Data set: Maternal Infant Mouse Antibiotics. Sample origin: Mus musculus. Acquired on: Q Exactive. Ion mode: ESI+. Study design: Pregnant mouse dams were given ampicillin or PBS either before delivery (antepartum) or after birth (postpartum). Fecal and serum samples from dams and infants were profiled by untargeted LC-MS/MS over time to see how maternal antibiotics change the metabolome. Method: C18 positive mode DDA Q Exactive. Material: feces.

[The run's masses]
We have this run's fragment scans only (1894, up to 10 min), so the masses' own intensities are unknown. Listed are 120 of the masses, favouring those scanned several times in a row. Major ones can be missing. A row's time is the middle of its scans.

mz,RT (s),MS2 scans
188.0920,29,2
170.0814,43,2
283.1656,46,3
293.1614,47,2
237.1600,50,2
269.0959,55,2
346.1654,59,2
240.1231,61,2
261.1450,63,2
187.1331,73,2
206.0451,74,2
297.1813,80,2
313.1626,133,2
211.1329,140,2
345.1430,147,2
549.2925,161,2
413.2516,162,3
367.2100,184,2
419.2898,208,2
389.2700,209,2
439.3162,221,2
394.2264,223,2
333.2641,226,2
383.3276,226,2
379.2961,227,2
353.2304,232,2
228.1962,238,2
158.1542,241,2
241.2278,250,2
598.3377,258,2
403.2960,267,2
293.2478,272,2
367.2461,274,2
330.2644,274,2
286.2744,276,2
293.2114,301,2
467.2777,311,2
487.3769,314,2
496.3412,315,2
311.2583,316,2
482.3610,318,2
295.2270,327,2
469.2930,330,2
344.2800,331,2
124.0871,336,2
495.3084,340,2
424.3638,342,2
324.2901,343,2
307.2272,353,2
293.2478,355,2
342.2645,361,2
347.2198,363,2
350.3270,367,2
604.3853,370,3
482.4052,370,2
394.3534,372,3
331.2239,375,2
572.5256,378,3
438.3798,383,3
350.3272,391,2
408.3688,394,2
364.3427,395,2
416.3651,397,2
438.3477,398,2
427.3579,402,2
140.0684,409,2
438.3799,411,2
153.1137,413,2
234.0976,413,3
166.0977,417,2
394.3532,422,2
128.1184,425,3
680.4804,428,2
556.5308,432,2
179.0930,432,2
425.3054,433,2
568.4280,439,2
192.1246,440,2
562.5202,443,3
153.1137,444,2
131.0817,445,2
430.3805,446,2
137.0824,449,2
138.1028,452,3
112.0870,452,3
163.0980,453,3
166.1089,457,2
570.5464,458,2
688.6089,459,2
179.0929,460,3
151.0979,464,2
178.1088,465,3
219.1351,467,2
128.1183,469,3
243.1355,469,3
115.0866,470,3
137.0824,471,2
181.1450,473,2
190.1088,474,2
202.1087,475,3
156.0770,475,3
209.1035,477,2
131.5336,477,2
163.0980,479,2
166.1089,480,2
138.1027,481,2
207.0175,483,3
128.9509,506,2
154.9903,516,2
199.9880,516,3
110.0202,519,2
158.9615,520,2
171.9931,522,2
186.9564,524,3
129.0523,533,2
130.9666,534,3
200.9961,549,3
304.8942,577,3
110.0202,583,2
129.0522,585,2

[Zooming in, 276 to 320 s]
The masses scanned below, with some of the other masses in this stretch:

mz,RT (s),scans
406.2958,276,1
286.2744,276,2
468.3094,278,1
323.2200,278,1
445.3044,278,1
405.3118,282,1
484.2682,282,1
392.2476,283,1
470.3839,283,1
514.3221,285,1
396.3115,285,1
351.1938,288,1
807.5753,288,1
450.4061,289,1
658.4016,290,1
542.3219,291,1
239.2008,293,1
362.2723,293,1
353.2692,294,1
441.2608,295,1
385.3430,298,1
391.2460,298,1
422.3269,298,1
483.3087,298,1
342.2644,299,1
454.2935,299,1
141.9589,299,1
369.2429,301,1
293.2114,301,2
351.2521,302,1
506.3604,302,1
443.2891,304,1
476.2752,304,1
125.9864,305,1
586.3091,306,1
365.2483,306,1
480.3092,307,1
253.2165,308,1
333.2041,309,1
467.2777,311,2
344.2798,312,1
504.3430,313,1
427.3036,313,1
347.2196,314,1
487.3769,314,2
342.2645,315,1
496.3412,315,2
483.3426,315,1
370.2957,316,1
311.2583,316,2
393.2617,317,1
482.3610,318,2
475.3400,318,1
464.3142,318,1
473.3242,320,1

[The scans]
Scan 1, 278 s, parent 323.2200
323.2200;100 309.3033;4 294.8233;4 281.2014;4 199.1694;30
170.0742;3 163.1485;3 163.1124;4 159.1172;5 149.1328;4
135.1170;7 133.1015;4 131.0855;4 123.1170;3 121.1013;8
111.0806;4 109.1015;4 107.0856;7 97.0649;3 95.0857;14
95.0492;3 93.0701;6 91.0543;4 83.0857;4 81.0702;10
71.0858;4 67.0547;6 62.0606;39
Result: Likely formula C17H32O4 ([M+Na]+, ion C17H32NaO4+). Likely class: Fatty Acyls. Another ion of the same compound would help confirm this.
Peak formulas, by exact mass:
  67.0547 C5H7+
  71.0858 C5H11+
  81.0702 C6H9+
  83.0857 C6H11+
  91.0543 C7H7+
  93.0701 C7H9+
  95.0492 C6H7O+
  95.0857 C7H11+
  97.0649 C6H9O+
  107.0856 C8H11+
  109.1015 C8H13+
  111.0806 C7H11O+
  121.1013 C9H13+
  123.1170 C9H15+
  131.0855 C10H11+
  133.1015 C10H13+
  135.1170 C10H15+
  149.1328 C11H17+
  159.1172 C12H15+
  163.1124 C11H15O+
  163.1485 C12H19+
  199.1694 C12H23O2+
  323.2200 precursor

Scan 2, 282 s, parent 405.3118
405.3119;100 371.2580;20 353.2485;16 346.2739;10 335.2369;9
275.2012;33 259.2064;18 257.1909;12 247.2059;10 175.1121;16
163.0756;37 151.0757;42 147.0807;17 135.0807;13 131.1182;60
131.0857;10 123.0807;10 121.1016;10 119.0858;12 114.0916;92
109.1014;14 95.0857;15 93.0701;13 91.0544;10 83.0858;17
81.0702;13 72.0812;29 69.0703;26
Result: Best ion formula, uncertain: C24H41N2O3+. Another ion of the same compound would help confirm this.
Peak formulas, by exact mass:
  69.0703 C5H9+
  72.0812 C4H10N+
  81.0702 C6H9+
  83.0858 C6H11+
  91.0544 C7H7+
  93.0701 C7H9+
  95.0857 C7H11+
  109.1014 C8H13+
  114.0916 C6H12NO+
  119.0858 C9H11+
  121.1016 C9H13+
  123.0807 C8H11O+
  131.0857 C10H11+
  131.1182 C6H15N2O+
  135.0807 C9H11O+
  147.0807 C10H11O+
  151.0757 C9H11O2+
  163.0756 C10H11O2+
  175.1121 C12H15O+
  247.2059 C17H27O+
  257.1909 C18H25O+
  259.2064 C18H27O+
  275.2012 C18H27O2+
  346.2739 C22H36NO2+ (loss of C2H5NO)
  405.3119 precursor

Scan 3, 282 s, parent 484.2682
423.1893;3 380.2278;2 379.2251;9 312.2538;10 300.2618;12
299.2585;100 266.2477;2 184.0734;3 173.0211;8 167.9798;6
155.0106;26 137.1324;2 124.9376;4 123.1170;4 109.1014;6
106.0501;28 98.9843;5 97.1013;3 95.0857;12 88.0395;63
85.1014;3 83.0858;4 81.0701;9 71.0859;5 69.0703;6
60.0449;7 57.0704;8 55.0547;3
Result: A weak lead: LPS 15:0, C21H42NO9P, [M+H]+.
Peak formulas, by exact mass:
  57.0704 C4H9+
  60.0449 C2H6NO+
  69.0703 C5H9+
  71.0859 C5H11+
  81.0701 C6H9+
  88.0395 C3H6NO2+
  95.0857 C7H11+
  98.9843 H4O4P+
  106.0501 C3H8NO3+
  109.1014 C8H13+
  155.0106 C3H8O5P+
  173.0211 C3H10O6P+
  299.2585 C18H35O3+
  312.2538 C18H34NO3+
  379.2251 C18H36O6P+

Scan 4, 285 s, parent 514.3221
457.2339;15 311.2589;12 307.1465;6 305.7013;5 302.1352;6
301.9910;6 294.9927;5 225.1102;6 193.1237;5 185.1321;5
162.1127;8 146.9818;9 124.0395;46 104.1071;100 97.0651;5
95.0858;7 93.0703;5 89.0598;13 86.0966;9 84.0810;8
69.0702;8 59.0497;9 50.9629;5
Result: Fragments with one fitting formula: 162.1127 C7H16NO3+, 124.0395 C6H6NO2+, 104.1071 C5H14NO+, 97.0651 C6H9O+, 95.0858 C7H11+, 89.0598 C4H9O2+, 86.0966 C5H12N+, 84.0810 C5H10N+, 69.0702 C5H9+, 59.0497 C3H7O+.

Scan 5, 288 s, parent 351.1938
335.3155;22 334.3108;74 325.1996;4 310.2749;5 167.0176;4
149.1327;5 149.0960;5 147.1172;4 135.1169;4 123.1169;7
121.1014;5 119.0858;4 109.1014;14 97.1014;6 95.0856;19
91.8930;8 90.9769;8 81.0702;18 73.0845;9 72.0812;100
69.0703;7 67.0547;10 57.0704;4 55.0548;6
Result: Best ion formula, uncertain: C18H32KO4+. Another ion of the same compound would help confirm this.

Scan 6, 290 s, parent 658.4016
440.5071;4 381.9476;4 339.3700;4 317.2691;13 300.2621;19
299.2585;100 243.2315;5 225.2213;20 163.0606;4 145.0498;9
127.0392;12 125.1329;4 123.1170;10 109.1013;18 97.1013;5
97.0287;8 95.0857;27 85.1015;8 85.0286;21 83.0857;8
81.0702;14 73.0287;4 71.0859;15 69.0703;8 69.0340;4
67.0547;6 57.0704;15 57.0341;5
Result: Best ion formula, uncertain: C30H60NO14+.
Peak formulas, by exact mass:
  57.0341 C3H5O+
  57.0704 C4H9+
  67.0547 C5H7+
  69.0703 C5H9+
  71.0859 C5H11+
  73.0287 C3H5O2+
  81.0702 C6H9+
  83.0857 C6H11+
  85.0286 C4H5O2+
  85.1015 C6H13+
  95.0857 C7H11+
  97.0287 C5H5O2+
  97.1013 C7H13+
  109.1013 C8H13+
  123.1170 C9H15+
  125.1329 C9H17+
  127.0392 C6H7O3+
  145.0498 C6H9O4+
  163.0606 C6H11O5+
  225.2213 C15H29O+
  243.2315 C15H31O2+
  299.2585 C18H35O3+
  317.2691 C18H37O4+

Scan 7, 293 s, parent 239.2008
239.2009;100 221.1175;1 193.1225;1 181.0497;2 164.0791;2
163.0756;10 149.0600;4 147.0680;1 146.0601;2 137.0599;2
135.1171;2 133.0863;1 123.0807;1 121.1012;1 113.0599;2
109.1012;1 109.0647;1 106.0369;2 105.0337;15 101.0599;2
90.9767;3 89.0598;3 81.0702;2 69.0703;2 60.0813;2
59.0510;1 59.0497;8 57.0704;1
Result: The ion is C15H27O2+.

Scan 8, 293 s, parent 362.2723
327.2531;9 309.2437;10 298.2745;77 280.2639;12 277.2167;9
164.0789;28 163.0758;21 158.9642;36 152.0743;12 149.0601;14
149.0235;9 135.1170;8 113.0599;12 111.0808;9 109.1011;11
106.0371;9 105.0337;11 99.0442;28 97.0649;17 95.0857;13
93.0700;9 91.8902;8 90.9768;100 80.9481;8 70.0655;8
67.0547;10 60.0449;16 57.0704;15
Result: Fragments with one fitting formula: 135.1170 C10H15+, 113.0599 C6H9O2+, 111.0808 C7H11O+, 109.1011 C8H13+, 99.0442 C5H7O2+, 97.0649 C6H9O+, 95.0857 C7H11+, 93.0700 C7H9+, 70.0655 C4H8N+, 67.0547 C5H7+, 60.0449 C2H6NO+, 57.0704 C4H9+.

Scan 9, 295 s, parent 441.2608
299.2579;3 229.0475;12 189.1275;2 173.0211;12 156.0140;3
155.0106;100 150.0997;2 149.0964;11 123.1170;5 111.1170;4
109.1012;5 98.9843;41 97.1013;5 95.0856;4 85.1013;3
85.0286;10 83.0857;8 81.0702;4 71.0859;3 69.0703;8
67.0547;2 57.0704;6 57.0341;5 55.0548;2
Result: A weak lead: LPG O-14:1, C20H41O8P, [M+H]+.
Peak formulas, by exact mass:
  57.0341 C3H5O+
  57.0704 C4H9+
  69.0703 C5H9+
  81.0702 C6H9+
  83.0857 C6H11+
  85.0286 C4H5O2+
  97.1013 C7H13+
  98.9843 H4O4P+
  109.1012 C8H13+
  123.1170 C9H15+
  149.0964 C10H13O+
  155.0106 C3H8O5P+
  173.0211 C3H10O6P+
  229.0475 C6H14O7P+

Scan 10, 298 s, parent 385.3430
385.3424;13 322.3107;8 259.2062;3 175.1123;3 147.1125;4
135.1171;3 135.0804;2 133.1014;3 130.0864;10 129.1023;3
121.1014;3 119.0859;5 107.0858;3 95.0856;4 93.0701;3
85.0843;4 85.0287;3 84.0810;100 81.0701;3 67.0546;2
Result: Likely formula C22H44N2O3 ([M+H]+, ion C22H45N2O3+).
Peak formulas, by exact mass:
  84.0810 C5H10N+
  119.0859 C9H11+
  130.0864 C6H12NO2+
  147.1125 C6H15N2O2+
  322.3107 C21H40NO+ (loss of CH5NO2)
  385.3424 precursor
Chance of each structure for C22H44N2O3 [M+H]+:
  2-amino-6-(hexadecanoylamino)hexanoic acid, CCCCCCCCCCCCCCCC(=O)NCCCCC(N)C(=O)O, p=0.18
  Lys-C16:0, CCCCCCCCCCCCCCCC(=O)NC(CCCCN)C(=O)O, p=0.12
  not listed, p=0.70

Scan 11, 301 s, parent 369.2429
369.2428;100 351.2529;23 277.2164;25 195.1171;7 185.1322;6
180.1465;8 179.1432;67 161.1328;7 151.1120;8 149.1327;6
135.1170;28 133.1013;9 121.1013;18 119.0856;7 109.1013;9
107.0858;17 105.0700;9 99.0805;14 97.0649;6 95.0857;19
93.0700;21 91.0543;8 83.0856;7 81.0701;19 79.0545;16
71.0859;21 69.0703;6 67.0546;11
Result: Ranked ion formulas (unconfirmed): C24H33O3+ 0.86. If C24H33O3+: fragments: 277.2164 C18H29O2+, 195.1171 C15H15+, 185.1322 C14H17+, 179.1432 C12H19O+, 161.1328 C12H17+, 151.1120 C10H15O+, 149.1327 C11H17+, 135.1170 C10H15+, 133.1013 C10H13+, 121.1013 C9H13+, 119.0856 C9H11+, 109.1013 C8H13+, 107.0858 C8H11+, 105.0700 C8H9+, 99.0805 C6H11O+, 97.0649 C6H9O+, 95.0857 C7H11+, 93.0700 C7H9+, 91.0543 C7H7+, 83.0856 C6H11+, 81.0701 C6H9+, 79.0545 C6H7+, 71.0859 C5H11+, 69.0703 C5H9+, 67.0546 C5H7+.

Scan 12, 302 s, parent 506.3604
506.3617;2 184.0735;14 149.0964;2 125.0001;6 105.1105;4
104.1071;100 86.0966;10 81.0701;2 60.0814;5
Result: Likely the lipid LPC O-18:2 (C26H52NO6P, [M+H]+).
Peak formulas, by exact mass:
  60.0814 C3H10N+
  86.0966 C5H12N+
  104.1071 C5H14NO+
  125.0001 C2H6O4P+
  184.0735 C5H15NO4P+
  506.3617 precursor

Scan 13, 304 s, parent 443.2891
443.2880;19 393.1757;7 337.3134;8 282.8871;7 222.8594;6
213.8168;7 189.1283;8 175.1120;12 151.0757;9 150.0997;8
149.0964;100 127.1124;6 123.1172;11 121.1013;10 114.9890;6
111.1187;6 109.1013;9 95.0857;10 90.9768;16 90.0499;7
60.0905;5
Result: Fragments with one fitting formula: 151.0757 C9H11O2+, 149.0964 C10H13O+, 127.1124 C8H15O+, 123.1172 C9H15+, 121.1013 C9H13+, 109.1013 C8H13+, 95.0857 C7H11+. Ranked ion formulas (unconfirmed): C19H44N2O7P+ 0.09.

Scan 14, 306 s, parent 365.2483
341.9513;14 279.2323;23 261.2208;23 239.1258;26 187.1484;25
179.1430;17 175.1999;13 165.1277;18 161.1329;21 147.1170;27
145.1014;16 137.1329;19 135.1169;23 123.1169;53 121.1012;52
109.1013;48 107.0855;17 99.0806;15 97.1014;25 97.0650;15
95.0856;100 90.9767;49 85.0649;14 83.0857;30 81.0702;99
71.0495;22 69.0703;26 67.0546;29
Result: Ranked ion formulas (unconfirmed): C25H33O2+ 0.72. If C25H33O2+: fragments: 261.2208 C18H29O+, 187.1484 C14H19+, 179.1430 C12H19O+, 165.1277 C11H17O+, 161.1329 C12H17+, 147.1170 C11H15+, 145.1014 C11H13+, 137.1329 C10H17+, 135.1169 C10H15+, 123.1169 C9H15+, 121.1012 C9H13+, 109.1013 C8H13+, 107.0855 C8H11+, 99.0806 C6H11O+, 97.1014 C7H13+, 97.0650 C6H9O+, 95.0856 C7H11+, 85.0649 C5H9O+, 83.0857 C6H11+, 81.0702 C6H9+, 71.0495 C4H7O+, 69.0703 C5H9+, 67.0546 C5H7+.

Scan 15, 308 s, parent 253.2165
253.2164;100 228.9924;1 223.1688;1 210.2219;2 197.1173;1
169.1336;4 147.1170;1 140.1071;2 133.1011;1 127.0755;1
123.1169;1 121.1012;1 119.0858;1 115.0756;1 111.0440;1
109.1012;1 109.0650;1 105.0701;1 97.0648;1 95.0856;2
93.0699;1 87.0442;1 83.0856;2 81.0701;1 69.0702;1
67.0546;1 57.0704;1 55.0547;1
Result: Best ion formula, uncertain: C16H29O2+.
Peak formulas, by exact mass:
  55.0547 C4H7+
  57.0704 C4H9+
  67.0546 C5H7+
  69.0702 C5H9+
  81.0701 C6H9+
  83.0856 C6H11+
  87.0442 C4H7O2+
  93.0699 C7H9+
  95.0856 C7H11+
  97.0648 C6H9O+
  105.0701 C8H9+
  109.0650 C7H9O+
  109.1012 C8H13+
  111.0440 C6H7O2+
  115.0756 C6H11O2+
  119.0858 C9H11+
  121.1012 C9H13+
  123.1169 C9H15+
  127.0755 C7H11O2+
  133.1011 C10H13+
  223.1688 C14H23O2+ (loss of C2H6)
  253.2164 precursor

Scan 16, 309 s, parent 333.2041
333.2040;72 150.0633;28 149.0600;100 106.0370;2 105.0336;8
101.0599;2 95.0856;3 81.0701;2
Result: Best ion formula, uncertain: C18H30NaO4+. This spectrum alone may not be enough to confirm it.
Peak formulas, by exact mass:
  105.0336 C7H5O+
  149.0600 C9H9O2+
  333.2040 precursor

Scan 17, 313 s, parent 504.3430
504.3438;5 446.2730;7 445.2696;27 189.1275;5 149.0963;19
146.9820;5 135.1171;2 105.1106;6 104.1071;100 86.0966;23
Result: A weak lead: LPC O-16:0, C24H52NO6P, [M+Na]+.
Peak formulas, by exact mass:
  86.0966 C5H12N+
  104.1071 C5H14NO+
  146.9820 C2H5NaO4P+
  149.0963 C10H13O+
  189.1275 C13H17O+
  445.2696 C21H43NaO6P+ (loss of C3H9N)
  504.3438 precursor

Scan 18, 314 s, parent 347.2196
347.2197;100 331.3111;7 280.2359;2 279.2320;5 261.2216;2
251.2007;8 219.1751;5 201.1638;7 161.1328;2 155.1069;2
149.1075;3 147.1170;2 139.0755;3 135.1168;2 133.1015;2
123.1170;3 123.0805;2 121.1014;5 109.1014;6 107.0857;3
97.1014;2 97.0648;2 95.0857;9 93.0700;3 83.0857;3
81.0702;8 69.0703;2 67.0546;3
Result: Best ion formula, uncertain: C19H32NaO4+.
Peak formulas, by exact mass:
  67.0546 C5H7+
  69.0703 C5H9+
  81.0702 C6H9+
  83.0857 C6H11+
  93.0700 C7H9+
  95.0857 C7H11+
  97.0648 C6H9O+
  97.1014 C7H13+
  107.0857 C8H11+
  109.1014 C8H13+
  121.1014 C9H13+
  123.0805 C8H11O+
  123.1170 C9H15+
  133.1015 C10H13+
  135.1168 C10H15+
  139.0755 C8H11O2+
  147.1170 C11H15+
  155.1069 C9H15O2+
  161.1328 C12H17+
  201.1638 C15H21+
  219.1751 C15H23O+
  251.2007 C16H27O2+ (loss of C3H5NaO2)
  261.2216 C18H29O+ (loss of CH3NaO3)
  279.2320 C18H31O2+ (loss of CHNaO2)
  347.2197 precursor

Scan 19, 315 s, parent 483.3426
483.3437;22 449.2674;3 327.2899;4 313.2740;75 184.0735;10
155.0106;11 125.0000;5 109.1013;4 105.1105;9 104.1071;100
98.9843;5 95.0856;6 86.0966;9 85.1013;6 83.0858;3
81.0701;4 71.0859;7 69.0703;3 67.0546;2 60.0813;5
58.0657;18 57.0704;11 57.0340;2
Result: Best ion formula, uncertain: C26H47N2O6+. This spectrum alone may not be enough to confirm it.
Peak formulas, by exact mass:
  57.0704 C4H9+
  58.0657 C3H8N+
  60.0813 C3H10N+
  71.0859 C5H11+
  81.0701 C6H9+
  85.1013 C6H13+
  86.0966 C5H12N+
  95.0856 C7H11+
  104.1071 C5H14NO+
  313.2740 C19H37O3+
  327.2899 C20H39O3+
  483.3437 precursor
Chance of each structure for C26H43NO6 [M+NH4]+:
  glycohyocholic acid, CC(CCC(=O)NCC(=O)O)C1CCC2C3C(O)C(O)C4CC(O)CCC4(C)C3CCC12C, p=0.07
  CC(CCC(=O)NCC(=O)O)C1CCC2C3(O)CCC4CC(O)CCC4(C)C3CC(O)C12C, p=0.03
  glycocholic acid, CC(CCC(=O)NCC(=O)O)C1CCC2C3C(O)CC4CC(O)CCC4(C)C3CC(O)C12C, p=0.03
  not listed, p=0.87

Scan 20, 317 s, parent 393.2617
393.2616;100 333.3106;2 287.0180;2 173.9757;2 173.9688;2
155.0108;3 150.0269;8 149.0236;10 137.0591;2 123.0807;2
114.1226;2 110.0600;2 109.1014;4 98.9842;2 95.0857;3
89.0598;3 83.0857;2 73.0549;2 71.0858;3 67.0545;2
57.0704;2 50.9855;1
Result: Best ion formula, uncertain: C21H38NaO5+. A better scan would help confirm this.

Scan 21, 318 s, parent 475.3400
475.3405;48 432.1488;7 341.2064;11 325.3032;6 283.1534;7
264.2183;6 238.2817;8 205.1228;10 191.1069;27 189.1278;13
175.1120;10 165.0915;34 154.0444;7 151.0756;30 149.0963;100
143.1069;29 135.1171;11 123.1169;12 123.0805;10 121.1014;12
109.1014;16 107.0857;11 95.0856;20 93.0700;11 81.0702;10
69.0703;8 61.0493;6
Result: Fragments with one fitting formula: 165.0915 C10H13O2+, 151.0756 C9H11O2+, 149.0963 C10H13O+, 143.1069 C8H15O2+, 135.1171 C10H15+, 123.1169 C9H15+, 123.0805 C8H11O+, 121.1014 C9H13+, 109.1014 C8H13+, 107.0857 C8H11+, 95.0856 C7H11+, 93.0700 C7H9+, 81.0702 C6H9+, 69.0703 C5H9+. Ranked ion formulas (unconfirmed): C27H48NaO5+ 0.12.

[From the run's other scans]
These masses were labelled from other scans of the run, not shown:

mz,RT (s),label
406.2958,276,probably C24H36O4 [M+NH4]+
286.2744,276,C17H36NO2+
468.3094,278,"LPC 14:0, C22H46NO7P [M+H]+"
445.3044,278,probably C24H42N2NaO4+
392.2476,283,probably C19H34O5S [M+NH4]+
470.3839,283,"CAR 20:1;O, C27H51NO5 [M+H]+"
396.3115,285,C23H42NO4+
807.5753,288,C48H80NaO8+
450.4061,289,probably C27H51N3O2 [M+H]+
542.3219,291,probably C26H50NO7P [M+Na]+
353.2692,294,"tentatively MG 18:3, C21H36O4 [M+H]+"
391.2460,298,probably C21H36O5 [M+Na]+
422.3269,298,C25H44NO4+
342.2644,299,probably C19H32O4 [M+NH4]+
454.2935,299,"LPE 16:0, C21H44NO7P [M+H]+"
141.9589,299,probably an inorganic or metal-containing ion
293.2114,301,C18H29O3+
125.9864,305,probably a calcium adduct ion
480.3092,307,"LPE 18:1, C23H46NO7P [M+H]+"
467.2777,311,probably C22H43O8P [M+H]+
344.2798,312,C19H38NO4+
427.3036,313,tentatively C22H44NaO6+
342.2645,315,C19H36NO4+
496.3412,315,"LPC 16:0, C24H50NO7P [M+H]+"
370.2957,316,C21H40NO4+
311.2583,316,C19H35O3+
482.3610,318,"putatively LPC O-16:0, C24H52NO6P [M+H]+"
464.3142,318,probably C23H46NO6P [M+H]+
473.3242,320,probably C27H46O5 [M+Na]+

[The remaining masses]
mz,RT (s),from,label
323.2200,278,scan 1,probably C17H32O4 [M+Na]+
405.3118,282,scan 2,tentatively C24H41N2O3+
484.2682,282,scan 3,"tentatively LPS 15:0, C21H42NO9P [M+H]+"
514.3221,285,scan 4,unlabelled
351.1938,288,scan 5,tentatively C18H32KO4+
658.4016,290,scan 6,tentatively C30H60NO14+
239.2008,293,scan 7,probably C15H27O2+
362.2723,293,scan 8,unlabelled
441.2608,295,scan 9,"tentatively LPG O-14:1, C20H41O8P [M+H]+"
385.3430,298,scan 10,probably C22H44N2O3 [M+H]+
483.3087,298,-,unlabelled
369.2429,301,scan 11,unlabelled
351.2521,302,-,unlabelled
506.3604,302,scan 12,"likely LPC O-18:2, C26H52NO6P [M+H]+"
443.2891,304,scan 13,unlabelled
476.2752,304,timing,probably [M+Na]+ of the molecule that gives 454.2935 (LPE 16:0)
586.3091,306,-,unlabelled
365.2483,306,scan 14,unlabelled
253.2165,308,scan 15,tentatively C16H29O2+
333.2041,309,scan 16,tentatively C18H30NaO4+
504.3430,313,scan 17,"tentatively LPC O-16:0, C24H52NO6P [M+Na]+"
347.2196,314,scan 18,tentatively C19H32NaO4+
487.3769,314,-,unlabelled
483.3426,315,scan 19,tentatively C26H47N2O6+
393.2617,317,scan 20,tentatively C21H38NaO5+
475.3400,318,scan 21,unlabelled

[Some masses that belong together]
- At 299 s, 2 masses probably come from one molecule, LPE 16:0 (C21H44NO7P): 454.2935 [M+H]+ and 476.2752 [M+Na]+.